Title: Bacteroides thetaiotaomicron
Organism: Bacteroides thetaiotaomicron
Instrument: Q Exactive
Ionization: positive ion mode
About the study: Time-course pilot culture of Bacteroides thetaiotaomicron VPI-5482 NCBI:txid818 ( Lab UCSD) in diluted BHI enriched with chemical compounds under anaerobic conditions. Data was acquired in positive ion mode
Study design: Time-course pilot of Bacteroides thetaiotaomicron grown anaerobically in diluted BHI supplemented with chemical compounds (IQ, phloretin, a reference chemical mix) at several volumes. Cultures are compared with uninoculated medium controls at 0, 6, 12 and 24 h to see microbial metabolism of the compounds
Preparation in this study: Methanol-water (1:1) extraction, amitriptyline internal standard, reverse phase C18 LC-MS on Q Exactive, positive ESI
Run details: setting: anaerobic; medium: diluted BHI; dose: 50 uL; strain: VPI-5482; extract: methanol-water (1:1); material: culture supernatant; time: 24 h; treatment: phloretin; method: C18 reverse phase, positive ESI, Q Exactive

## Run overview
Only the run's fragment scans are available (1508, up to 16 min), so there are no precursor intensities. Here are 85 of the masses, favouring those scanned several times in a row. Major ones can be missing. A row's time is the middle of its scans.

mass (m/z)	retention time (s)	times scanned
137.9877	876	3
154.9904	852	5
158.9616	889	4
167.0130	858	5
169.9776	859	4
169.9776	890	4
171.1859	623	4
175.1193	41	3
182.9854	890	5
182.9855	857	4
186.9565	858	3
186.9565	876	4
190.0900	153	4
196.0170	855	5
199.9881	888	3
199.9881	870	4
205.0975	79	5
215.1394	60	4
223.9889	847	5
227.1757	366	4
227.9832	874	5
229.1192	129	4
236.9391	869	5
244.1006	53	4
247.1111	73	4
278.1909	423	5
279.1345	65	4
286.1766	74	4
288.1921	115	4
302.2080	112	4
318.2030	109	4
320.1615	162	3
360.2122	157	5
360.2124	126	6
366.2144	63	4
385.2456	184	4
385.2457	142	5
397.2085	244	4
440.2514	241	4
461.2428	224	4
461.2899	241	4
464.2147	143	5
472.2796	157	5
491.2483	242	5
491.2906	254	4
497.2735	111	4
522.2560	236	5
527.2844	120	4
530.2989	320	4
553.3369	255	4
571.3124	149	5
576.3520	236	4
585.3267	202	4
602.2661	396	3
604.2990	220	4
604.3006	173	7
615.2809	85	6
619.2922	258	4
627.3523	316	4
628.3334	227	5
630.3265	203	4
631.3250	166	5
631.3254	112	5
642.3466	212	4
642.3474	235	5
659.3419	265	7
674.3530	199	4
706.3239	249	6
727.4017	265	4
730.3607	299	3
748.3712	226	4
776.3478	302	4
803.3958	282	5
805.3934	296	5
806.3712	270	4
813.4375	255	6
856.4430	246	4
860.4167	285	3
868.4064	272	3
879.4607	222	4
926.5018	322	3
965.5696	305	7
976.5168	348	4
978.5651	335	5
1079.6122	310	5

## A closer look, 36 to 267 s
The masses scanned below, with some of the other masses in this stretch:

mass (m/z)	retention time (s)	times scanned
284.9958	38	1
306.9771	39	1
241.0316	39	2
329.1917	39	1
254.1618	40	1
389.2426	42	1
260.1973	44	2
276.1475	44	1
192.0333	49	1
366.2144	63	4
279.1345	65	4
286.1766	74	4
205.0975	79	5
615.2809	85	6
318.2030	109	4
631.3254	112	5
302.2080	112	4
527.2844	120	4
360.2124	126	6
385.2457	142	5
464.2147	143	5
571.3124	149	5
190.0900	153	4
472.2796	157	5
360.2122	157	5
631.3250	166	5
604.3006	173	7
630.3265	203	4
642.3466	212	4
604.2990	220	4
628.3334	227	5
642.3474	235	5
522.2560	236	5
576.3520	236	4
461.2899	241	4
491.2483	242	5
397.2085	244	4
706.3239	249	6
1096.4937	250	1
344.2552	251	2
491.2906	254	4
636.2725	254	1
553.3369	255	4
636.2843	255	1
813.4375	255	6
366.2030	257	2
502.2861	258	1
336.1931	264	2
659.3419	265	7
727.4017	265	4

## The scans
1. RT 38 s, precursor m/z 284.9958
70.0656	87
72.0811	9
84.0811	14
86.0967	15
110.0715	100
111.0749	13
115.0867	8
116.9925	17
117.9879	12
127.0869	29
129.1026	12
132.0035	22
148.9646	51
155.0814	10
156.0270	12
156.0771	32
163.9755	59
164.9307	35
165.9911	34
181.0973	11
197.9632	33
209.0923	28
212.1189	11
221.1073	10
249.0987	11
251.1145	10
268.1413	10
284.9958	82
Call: Fragments with one fitting formula: 84.0811 C5H10N+, 72.0811 C4H10N+, 70.0656 C4H8N+. Possible markers: 70.0656 (proline immonium).

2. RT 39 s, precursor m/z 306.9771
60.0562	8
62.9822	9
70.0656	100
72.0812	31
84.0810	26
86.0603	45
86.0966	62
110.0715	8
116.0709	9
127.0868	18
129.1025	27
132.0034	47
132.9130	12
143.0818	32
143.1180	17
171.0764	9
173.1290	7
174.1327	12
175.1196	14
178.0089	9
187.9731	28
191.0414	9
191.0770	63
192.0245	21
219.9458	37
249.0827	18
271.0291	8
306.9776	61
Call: Fragments with one fitting formula: 86.0966 C5H12N+, 86.0603 C4H8NO+, 84.0810 C5H10N+, 72.0812 C4H10N+, 70.0656 C4H8N+. Possible markers: 86.0966 (leucine or isoleucine immonium), 84.0810 (lysine or pipecolate immonium), 70.0656 (proline immonium).

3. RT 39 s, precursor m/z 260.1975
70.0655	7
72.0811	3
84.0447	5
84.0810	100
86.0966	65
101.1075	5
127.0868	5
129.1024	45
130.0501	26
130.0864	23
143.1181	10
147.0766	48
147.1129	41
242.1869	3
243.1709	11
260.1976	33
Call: C12H26N3O3+; most likely C12H25N3O3 as [M+H]+. No structure assigned. (p = 0.98). Class: Carboxylic acids and derivatives.
Peak formulas, by exact mass:
- 70.0655 C4H8N+
- 84.0447 C4H6NO+
- 84.0810 C5H10N+
- 86.0966 C5H12N+
- 101.1075 C5H13N2+
- 127.0868 C6H11N2O+
- 129.1024 C6H13N2O+
- 130.0501 C5H8NO3+
- 130.0864 C6H12NO2+
- 143.1181 C7H15N2O+
- 147.0766 C5H11N2O3+
- 147.1129 C6H15N2O2+
- 243.1709 C12H23N2O3+ loss of NH3
- 260.1976 precursor
Possible structures for C12H25N3O3 [M+H]+ (probability):
- Lysyl-Isoleucine, CCC(C)C(NC(=O)C(N)CCCCN)C(=O)O, p=0.09
- isoleucyl-lysine, CCC(C)C(N)C(=O)NC(CCCCN)C(=O)O, p=0.05
- H-Lys-Leu-OH, CC(C)CC(NC(=O)C(N)CCCCN)C(=O)O, p=0.05
- 6-amino-2-(2-aminohexanoylamino)hexanoic acid, CCCCC(N)C(=O)NC(CCCCN)C(=O)O, p=0.03
- other, p=0.78

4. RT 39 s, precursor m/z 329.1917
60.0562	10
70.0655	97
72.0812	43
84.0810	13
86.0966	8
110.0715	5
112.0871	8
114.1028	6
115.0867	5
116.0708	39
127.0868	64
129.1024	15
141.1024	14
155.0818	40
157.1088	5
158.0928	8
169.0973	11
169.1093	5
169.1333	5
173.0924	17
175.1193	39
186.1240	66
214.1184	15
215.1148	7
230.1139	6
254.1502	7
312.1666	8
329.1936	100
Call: Fragments with one fitting formula: 158.0928 C6H12N3O2+, 129.1024 C6H13N2O+, 127.0868 C6H11N2O+, 116.0708 C5H10NO2+, 114.1028 C5H12N3+, 112.0871 C5H10N3+, 86.0966 C5H12N+, 84.0810 C5H10N+, 72.0812 C4H10N+, 70.0655 C4H8N+. Possible markers: 70.0655 (proline immonium).

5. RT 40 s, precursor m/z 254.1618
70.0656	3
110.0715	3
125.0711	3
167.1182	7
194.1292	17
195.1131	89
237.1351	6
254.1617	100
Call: Tentatively Verpacamide A, NC(N)=NCCCC1NC(=O)C2CCCN2C1=O or a related isomer (C11H19N5O2, [M+H]+). (p = 0.60). Class: Carboxylic acids and derivatives.
Peak formulas, by exact mass:
- 167.1182 C9H15N2O+ loss of C2H5N3O
- 194.1292 C10H16N3O+ loss of CH4N2O
- 195.1131 C10H15N2O2+ loss of CH5N3
- 237.1351 C11H17N4O2+ loss of NH3
- 254.1617 precursor

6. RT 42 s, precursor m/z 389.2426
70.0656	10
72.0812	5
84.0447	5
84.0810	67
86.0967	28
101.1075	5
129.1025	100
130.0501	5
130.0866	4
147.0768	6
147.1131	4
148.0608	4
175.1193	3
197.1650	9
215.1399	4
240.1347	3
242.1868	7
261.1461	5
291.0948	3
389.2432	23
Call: Fragments with one fitting formula: 147.0768 C5H11N2O3+, 130.0501 C5H8NO3+, 129.1025 C6H13N2O+, 86.0967 C5H12N+, 84.0810 C5H10N+, 70.0656 C4H8N+. Possible markers: 86.0967 (leucine or isoleucine immonium), 84.0810 (lysine or pipecolate immonium).

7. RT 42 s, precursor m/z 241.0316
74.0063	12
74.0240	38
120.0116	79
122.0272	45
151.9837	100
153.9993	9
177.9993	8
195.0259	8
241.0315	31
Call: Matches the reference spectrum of Cystine. Formula C6H12N2O4S2, ion [M+H]+, structure NC(CSSCC(N)C(=O)O)C(=O)O. Compound class: Carboxylic acids and derivatives.
Peak formulas, by exact mass:
- 74.0063 C2H4NS+
- 74.0240 C2H4NO2+
- 120.0116 C3H6NO2S+
- 122.0272 C3H8NO2S+
- 151.9837 C3H6NO2S2+ loss of C3H7NO2
- 153.9993 C3H8NO2S2+ loss of C3H5NO2
- 177.9993 C5H8NO2S2+ loss of CH5NO2
- 195.0259 C5H11N2O2S2+ loss of CH2O2
- 241.0315 precursor

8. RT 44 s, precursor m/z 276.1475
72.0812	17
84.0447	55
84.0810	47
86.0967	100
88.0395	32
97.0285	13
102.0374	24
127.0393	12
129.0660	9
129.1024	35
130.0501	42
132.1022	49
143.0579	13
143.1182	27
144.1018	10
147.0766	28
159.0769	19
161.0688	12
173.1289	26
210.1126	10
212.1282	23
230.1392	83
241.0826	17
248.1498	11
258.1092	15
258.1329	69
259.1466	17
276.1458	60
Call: Tentative composition C12H22NO6+. (p = 0.75).
Peak formulas, by exact mass:
- 72.0812 C4H10N+
- 84.0447 C4H6NO+
- 84.0810 C5H10N+
- 86.0967 C5H12N+
- 88.0395 C3H6NO2+
- 97.0285 C5H5O2+
- 127.0393 C6H7O3+
- 130.0501 C5H8NO3+
- 132.1022 C6H14NO2+
- 144.1018 C7H14NO2+
- 210.1126 C11H16NO3+
- 212.1282 C11H18NO3+ loss of CH2O2 + H2O
- 230.1392 C11H20NO4+ loss of CH2O2
- 248.1498 C11H22NO5+ loss of CO
- 276.1458 precursor

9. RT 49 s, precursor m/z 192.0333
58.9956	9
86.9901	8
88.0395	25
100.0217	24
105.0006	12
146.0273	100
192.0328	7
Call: [M+H]+ of C6H9NO4S; best candidate, uncertain: 2-methyl-1,3-thiazolidine-2,4-dicarboxylic acid, CC1(C(=O)O)NC(C(=O)O)CS1. (p = 0.50). Class: Carboxylic acids and derivatives.
Peak formulas, by exact mass:
- 58.9956 C2H3S+
- 86.9901 C3H3OS+
- 88.0395 C3H6NO2+
- 100.0217 C4H6NS+ loss of C2H4O4
- 105.0006 C3H5O2S+ loss of C3H5NO2
- 146.0273 C5H8NO2S+ loss of CH2O2
- 192.0328 precursor
Possible structures for C6H9NO4S [M+H]+ (probability):
- 2-methyl-1,3-thiazolidine-2,4-dicarboxylic acid, CC1(C(=O)O)NC(C(=O)O)CS1, p=0.50
- 2-(carboxymethyl)-1,3-thiazolidine-4-carboxylic acid, O=C(O)CC1NC(C(=O)O)CS1, p=0.08
- 2-methyl-1,3-thiazolidine-2,5-dicarboxylic acid, CC1(C(=O)O)NCC(C(=O)O)S1, p=0.05
- thiomorpholine-3,5-dicarboxylic acid, O=C(O)C1CSCC(C(=O)O)N1, p=0.04
- other, p=0.33

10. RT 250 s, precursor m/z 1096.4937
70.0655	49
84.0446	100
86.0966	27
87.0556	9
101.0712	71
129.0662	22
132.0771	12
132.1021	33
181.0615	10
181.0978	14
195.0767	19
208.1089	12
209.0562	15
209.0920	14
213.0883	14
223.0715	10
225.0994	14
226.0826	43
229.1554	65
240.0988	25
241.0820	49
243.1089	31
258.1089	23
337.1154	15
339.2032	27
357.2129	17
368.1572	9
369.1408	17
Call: Fragments with one fitting formula: 132.1021 C6H14NO2+, 129.0662 C5H9N2O2+, 101.0712 C4H9N2O+, 87.0556 C3H7N2O+, 86.0966 C5H12N+, 84.0446 C4H6NO+, 70.0655 C4H8N+. Possible markers: 86.0966 (leucine or isoleucine immonium), 84.0446 (glutamate or glutamine fragment), 70.0655 (proline immonium).

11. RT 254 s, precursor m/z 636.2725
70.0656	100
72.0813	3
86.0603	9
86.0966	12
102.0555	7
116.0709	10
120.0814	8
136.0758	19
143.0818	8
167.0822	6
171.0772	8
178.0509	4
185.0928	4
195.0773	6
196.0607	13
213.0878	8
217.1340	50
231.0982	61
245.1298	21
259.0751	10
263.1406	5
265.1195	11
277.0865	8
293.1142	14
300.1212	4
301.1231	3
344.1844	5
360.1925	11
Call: C29H42N5O9S+; most likely C29H41N5O9S as [M+H]+. No structure assigned. A better scan would help confirm this. (p = 0.73).
Peak formulas, by exact mass:
- 70.0656 C4H8N+
- 86.0603 C4H8NO+
- 86.0966 C5H12N+
- 102.0555 C4H8NO2+
- 116.0709 C5H10NO2+
- 120.0814 C8H10N+
- 136.0758 C8H10NO+
- 143.0818 C6H11N2O2+
- 167.0822 C8H11N2O2+
- 171.0772 C7H11N2O3+
- 178.0509 C9H8NO3+
- 185.0928 C8H13N2O3+
- 195.0773 C9H11N2O3+
- 196.0607 C9H10NO4+
- 213.0878 C9H13N2O4+
- 217.1340 C13H17N2O+
- 231.0982 C9H15N2O5+
- 245.1298 C14H17N2O2+
- 265.1195 C13H17N2O4+
- 293.1142 C14H17N2O5+
Possible structures for C29H41N5O9S [M+H]+ (probability):
- CS(=O)CCC(NC(=O)C(N)CCC(=O)O)C(=O)N1CCCC1C(=O)NC(Cc1ccccc1)C(=O)N1CCCC1C(=O)O (in silico), p=0.11
- other, p=0.89

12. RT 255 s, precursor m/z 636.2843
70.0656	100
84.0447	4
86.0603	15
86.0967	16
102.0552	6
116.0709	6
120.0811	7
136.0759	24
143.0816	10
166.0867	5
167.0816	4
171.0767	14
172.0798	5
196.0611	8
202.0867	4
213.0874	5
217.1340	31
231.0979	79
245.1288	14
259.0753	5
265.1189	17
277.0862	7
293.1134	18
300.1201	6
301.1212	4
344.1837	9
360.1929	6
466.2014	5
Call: Fragments with one fitting formula: 171.0767 C7H11N2O3+, 166.0867 C9H12NO2+, 143.0816 C6H11N2O2+, 136.0759 C8H10NO+, 120.0811 C8H10N+, 116.0709 C5H10NO2+, 102.0552 C4H8NO2+, 86.0967 C5H12N+, 86.0603 C4H8NO+, 70.0656 C4H8N+. Possible markers: 136.0759 (tyrosine immonium), 86.0967 (leucine or isoleucine immonium), 70.0656 (proline immonium).

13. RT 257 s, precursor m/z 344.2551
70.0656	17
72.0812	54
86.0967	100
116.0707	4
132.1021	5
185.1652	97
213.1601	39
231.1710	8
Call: C17H34N3O4+; most likely C17H33N3O4 as [M+H]+. No structure assigned. (p = 0.98). Class: Polypeptides.
Peak formulas, by exact mass:
- 70.0656 C4H8N+
- 72.0812 C4H10N+
- 86.0967 C5H12N+
- 132.1021 C6H14NO2+
- 185.1652 C10H21N2O+
- 213.1601 C11H21N2O2+
- 231.1710 C11H23N2O3+
Possible structures for C17H33N3O4 [M+H]+ (probability):
- Val-Ile-Ile, CCC(C)C(NC(=O)C(NC(=O)C(N)C(C)C)C(C)CC)C(=O)O, p=0.06
- Val-Ile-Leu, CCC(C)C(NC(=O)C(N)C(C)C)C(=O)NC(CC(C)C)C(=O)O, p=0.04
- Val-Leu-Ile, CCC(C)C(NC(=O)C(CC(C)C)NC(=O)C(N)C(C)C)C(=O)O, p=0.03
- other, p=0.87

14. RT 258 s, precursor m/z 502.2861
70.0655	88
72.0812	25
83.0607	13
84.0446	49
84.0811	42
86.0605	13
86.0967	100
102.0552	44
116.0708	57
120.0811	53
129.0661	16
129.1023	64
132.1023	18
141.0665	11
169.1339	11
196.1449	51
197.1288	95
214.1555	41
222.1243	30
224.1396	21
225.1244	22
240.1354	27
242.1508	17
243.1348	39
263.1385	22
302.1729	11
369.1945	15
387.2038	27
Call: Fragments with one fitting formula: 169.1339 C9H17N2O+, 141.0665 C6H9N2O2+, 132.1023 C6H14NO2+, 129.1023 C6H13N2O+, 129.0661 C5H9N2O2+, 120.0811 C8H10N+, 116.0708 C5H10NO2+, 102.0552 C4H8NO2+, 86.0967 C5H12N+, 86.0605 C4H8NO+, 84.0811 C5H10N+, 84.0446 C4H6NO+, 83.0607 C4H7N2+, 72.0812 C4H10N+, 70.0655 C4H8N+. Possible markers: 120.0811 (phenylalanine immonium), 86.0967 (leucine or isoleucine immonium), 84.0811 (lysine or pipecolate immonium). Tentative formulas, best first: C20H41N5NaO8+, score 0.26.

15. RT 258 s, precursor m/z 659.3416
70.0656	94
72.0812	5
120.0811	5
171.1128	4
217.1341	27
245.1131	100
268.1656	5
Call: [M+H]+ of C32H46N6O9; probably CC(NC(=O)C(N)C(C)C)C(=O)N1CCCC1C(=O)NC(Cc1ccccc1)C(=O)N1CCCC1C(=O)NC(CCC(=O)O)C(=O)O or a near isomer. (p = 0.74). Class: Carboxylic acids and derivatives.
Peak formulas, by exact mass:
- 70.0656 C4H8N+
- 72.0812 C4H10N+
- 120.0811 C8H10N+
- 171.1128 C8H15N2O2+
- 217.1341 C13H17N2O+
- 245.1131 C10H17N2O5+
- 268.1656 C13H22N3O3+

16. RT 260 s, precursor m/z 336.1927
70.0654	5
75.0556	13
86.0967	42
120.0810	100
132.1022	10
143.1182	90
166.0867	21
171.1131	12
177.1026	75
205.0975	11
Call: Tentatively Gly-Leu-Phe, CC(C)CC(NC(=O)CN)C(=O)NC(Cc1ccccc1)C(=O)O or a related isomer (C17H25N3O4, [M+H]+). (p = 0.52).
Peak formulas, by exact mass:
- 70.0654 C4H8N+
- 75.0556 C2H7N2O+
- 86.0967 C5H12N+
- 120.0810 C8H10N+
- 132.1022 C6H14NO2+
- 143.1182 C7H15N2O+
- 166.0867 C9H12NO2+
- 171.1131 C8H15N2O2+
- 177.1026 C10H13N2O+
- 205.0975 C11H13N2O2+
Possible structures for C17H25N3O4 [M+H]+ (probability):
- Gly-Leu-Phe, CC(C)CC(NC(=O)CN)C(=O)NC(Cc1ccccc1)C(=O)O, p=0.29
- Gly-Phe-Leu, CC(C)CC(NC(=O)C(Cc1ccccc1)NC(=O)CN)C(=O)O, p=0.05
- Gly-Phe-Ile, CCC(C)C(NC(=O)C(Cc1ccccc1)NC(=O)CN)C(=O)O, p=0.05
- Gly-Ile-Phe, CCC(C)C(NC(=O)CN)C(=O)NC(Cc1ccccc1)C(=O)O, p=0.05
- other, p=0.56

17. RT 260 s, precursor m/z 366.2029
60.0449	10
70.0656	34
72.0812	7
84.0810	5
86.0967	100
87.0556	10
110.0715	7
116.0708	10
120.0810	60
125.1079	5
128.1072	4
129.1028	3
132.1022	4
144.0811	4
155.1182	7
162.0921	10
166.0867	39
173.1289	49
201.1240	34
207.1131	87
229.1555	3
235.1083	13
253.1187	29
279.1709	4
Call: Tentatively Ser-Leu-Phe, CC(C)CC(NC(=O)C(N)CO)C(=O)NC(Cc1ccccc1)C(=O)O or a related isomer (C18H27N3O5, [M+H]+). (p = 0.52). Class: Polypeptides.
Peak formulas, by exact mass:
- 60.0449 C2H6NO+
- 70.0656 C4H8N+
- 72.0812 C4H10N+
- 84.0810 C5H10N+
- 86.0967 C5H12N+
- 87.0556 C3H7N2O+
- 110.0715 C5H8N3+
- 116.0708 C5H10NO2+
- 120.0810 C8H10N+
- 125.1079 C7H13N2+
- 132.1022 C6H14NO2+
- 144.0811 C10H10N+
- 155.1182 C8H15N2O+
- 162.0921 C10H12NO+
- 166.0867 C9H12NO2+
- 173.1289 C8H17N2O2+
- 201.1240 C9H17N2O3+
- 207.1131 C11H15N2O2+
- 235.1083 C12H15N2O3+
- 253.1187 C12H17N2O4+
Possible structures for C18H27N3O5 [M+H]+ (probability):
- Ser-Leu-Phe, CC(C)CC(NC(=O)C(N)CO)C(=O)NC(Cc1ccccc1)C(=O)O, p=0.25
- Ser-Ile-Phe, CCC(C)C(NC(=O)C(N)CO)C(=O)NC(Cc1ccccc1)C(=O)O, p=0.07
- other, p=0.68

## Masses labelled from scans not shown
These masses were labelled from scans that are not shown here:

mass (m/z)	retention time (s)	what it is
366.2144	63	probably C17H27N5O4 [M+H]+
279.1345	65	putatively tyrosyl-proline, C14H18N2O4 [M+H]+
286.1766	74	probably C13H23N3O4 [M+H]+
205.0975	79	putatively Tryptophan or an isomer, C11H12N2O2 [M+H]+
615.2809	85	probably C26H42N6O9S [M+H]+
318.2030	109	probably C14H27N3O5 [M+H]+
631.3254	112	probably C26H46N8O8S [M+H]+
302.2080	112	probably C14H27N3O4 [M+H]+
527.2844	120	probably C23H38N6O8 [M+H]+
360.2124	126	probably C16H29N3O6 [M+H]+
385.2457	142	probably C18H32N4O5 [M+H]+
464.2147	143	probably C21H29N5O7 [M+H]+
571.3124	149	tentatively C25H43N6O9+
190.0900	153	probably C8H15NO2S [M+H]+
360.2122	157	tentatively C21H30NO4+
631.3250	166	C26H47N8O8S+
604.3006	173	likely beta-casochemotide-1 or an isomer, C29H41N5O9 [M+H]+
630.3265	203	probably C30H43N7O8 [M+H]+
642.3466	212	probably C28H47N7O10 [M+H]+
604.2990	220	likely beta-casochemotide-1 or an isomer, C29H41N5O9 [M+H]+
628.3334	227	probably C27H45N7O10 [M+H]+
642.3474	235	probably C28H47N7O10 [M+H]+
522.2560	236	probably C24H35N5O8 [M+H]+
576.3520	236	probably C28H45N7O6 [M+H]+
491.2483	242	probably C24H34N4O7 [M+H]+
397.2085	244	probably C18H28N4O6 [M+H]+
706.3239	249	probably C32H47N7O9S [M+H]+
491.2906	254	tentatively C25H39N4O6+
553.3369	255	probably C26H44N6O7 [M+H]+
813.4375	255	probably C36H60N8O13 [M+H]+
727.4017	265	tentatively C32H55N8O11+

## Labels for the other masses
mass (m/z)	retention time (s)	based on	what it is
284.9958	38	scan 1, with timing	probably [M+2Na-H]+ of the molecule that gives 241.0316 (putatively Cystine)
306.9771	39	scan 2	unknown
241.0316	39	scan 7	putatively Cystine, C6H12N2O4S2 [M+H]+
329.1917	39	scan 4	unknown
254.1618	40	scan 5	tentatively Verpacamide A or an isomer, C11H19N5O2 [M+H]+
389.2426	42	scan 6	unknown
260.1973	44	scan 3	probably C12H25N3O3 [M+H]+
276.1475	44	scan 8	tentatively C12H22NO6+
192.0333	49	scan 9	tentatively 2-methyl-1,3-thiazolidine-2,4-dicarboxylic acid, C6H9NO4S [M+H]+
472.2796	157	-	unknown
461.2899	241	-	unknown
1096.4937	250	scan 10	unknown
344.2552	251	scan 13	probably C17H33N3O4 [M+H]+
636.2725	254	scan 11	probably C29H41N5O9S [M+H]+
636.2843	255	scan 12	unknown
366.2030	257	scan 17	tentatively Ser-Leu-Phe or an isomer, C18H27N3O5 [M+H]+
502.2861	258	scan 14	unknown
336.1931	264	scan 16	tentatively Gly-Leu-Phe or an isomer, C17H25N3O4 [M+H]+
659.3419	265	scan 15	likely CC(NC(=O)C(N)C(C)C)C(=O)N1CCCC1C(=O)NC(Cc1ccccc1)C(=O)N1CCCC1C(=O)NC(CCC(=O)O)C(=O)O or an isomer, C32H46N6O9 [M+H]+

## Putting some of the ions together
- At 39 s, 2 masses probably come from one molecule, putatively Cystine (C6H12N2O4S2): 241.0316 [M+H]+ and 284.9958 [M+2Na-H]+.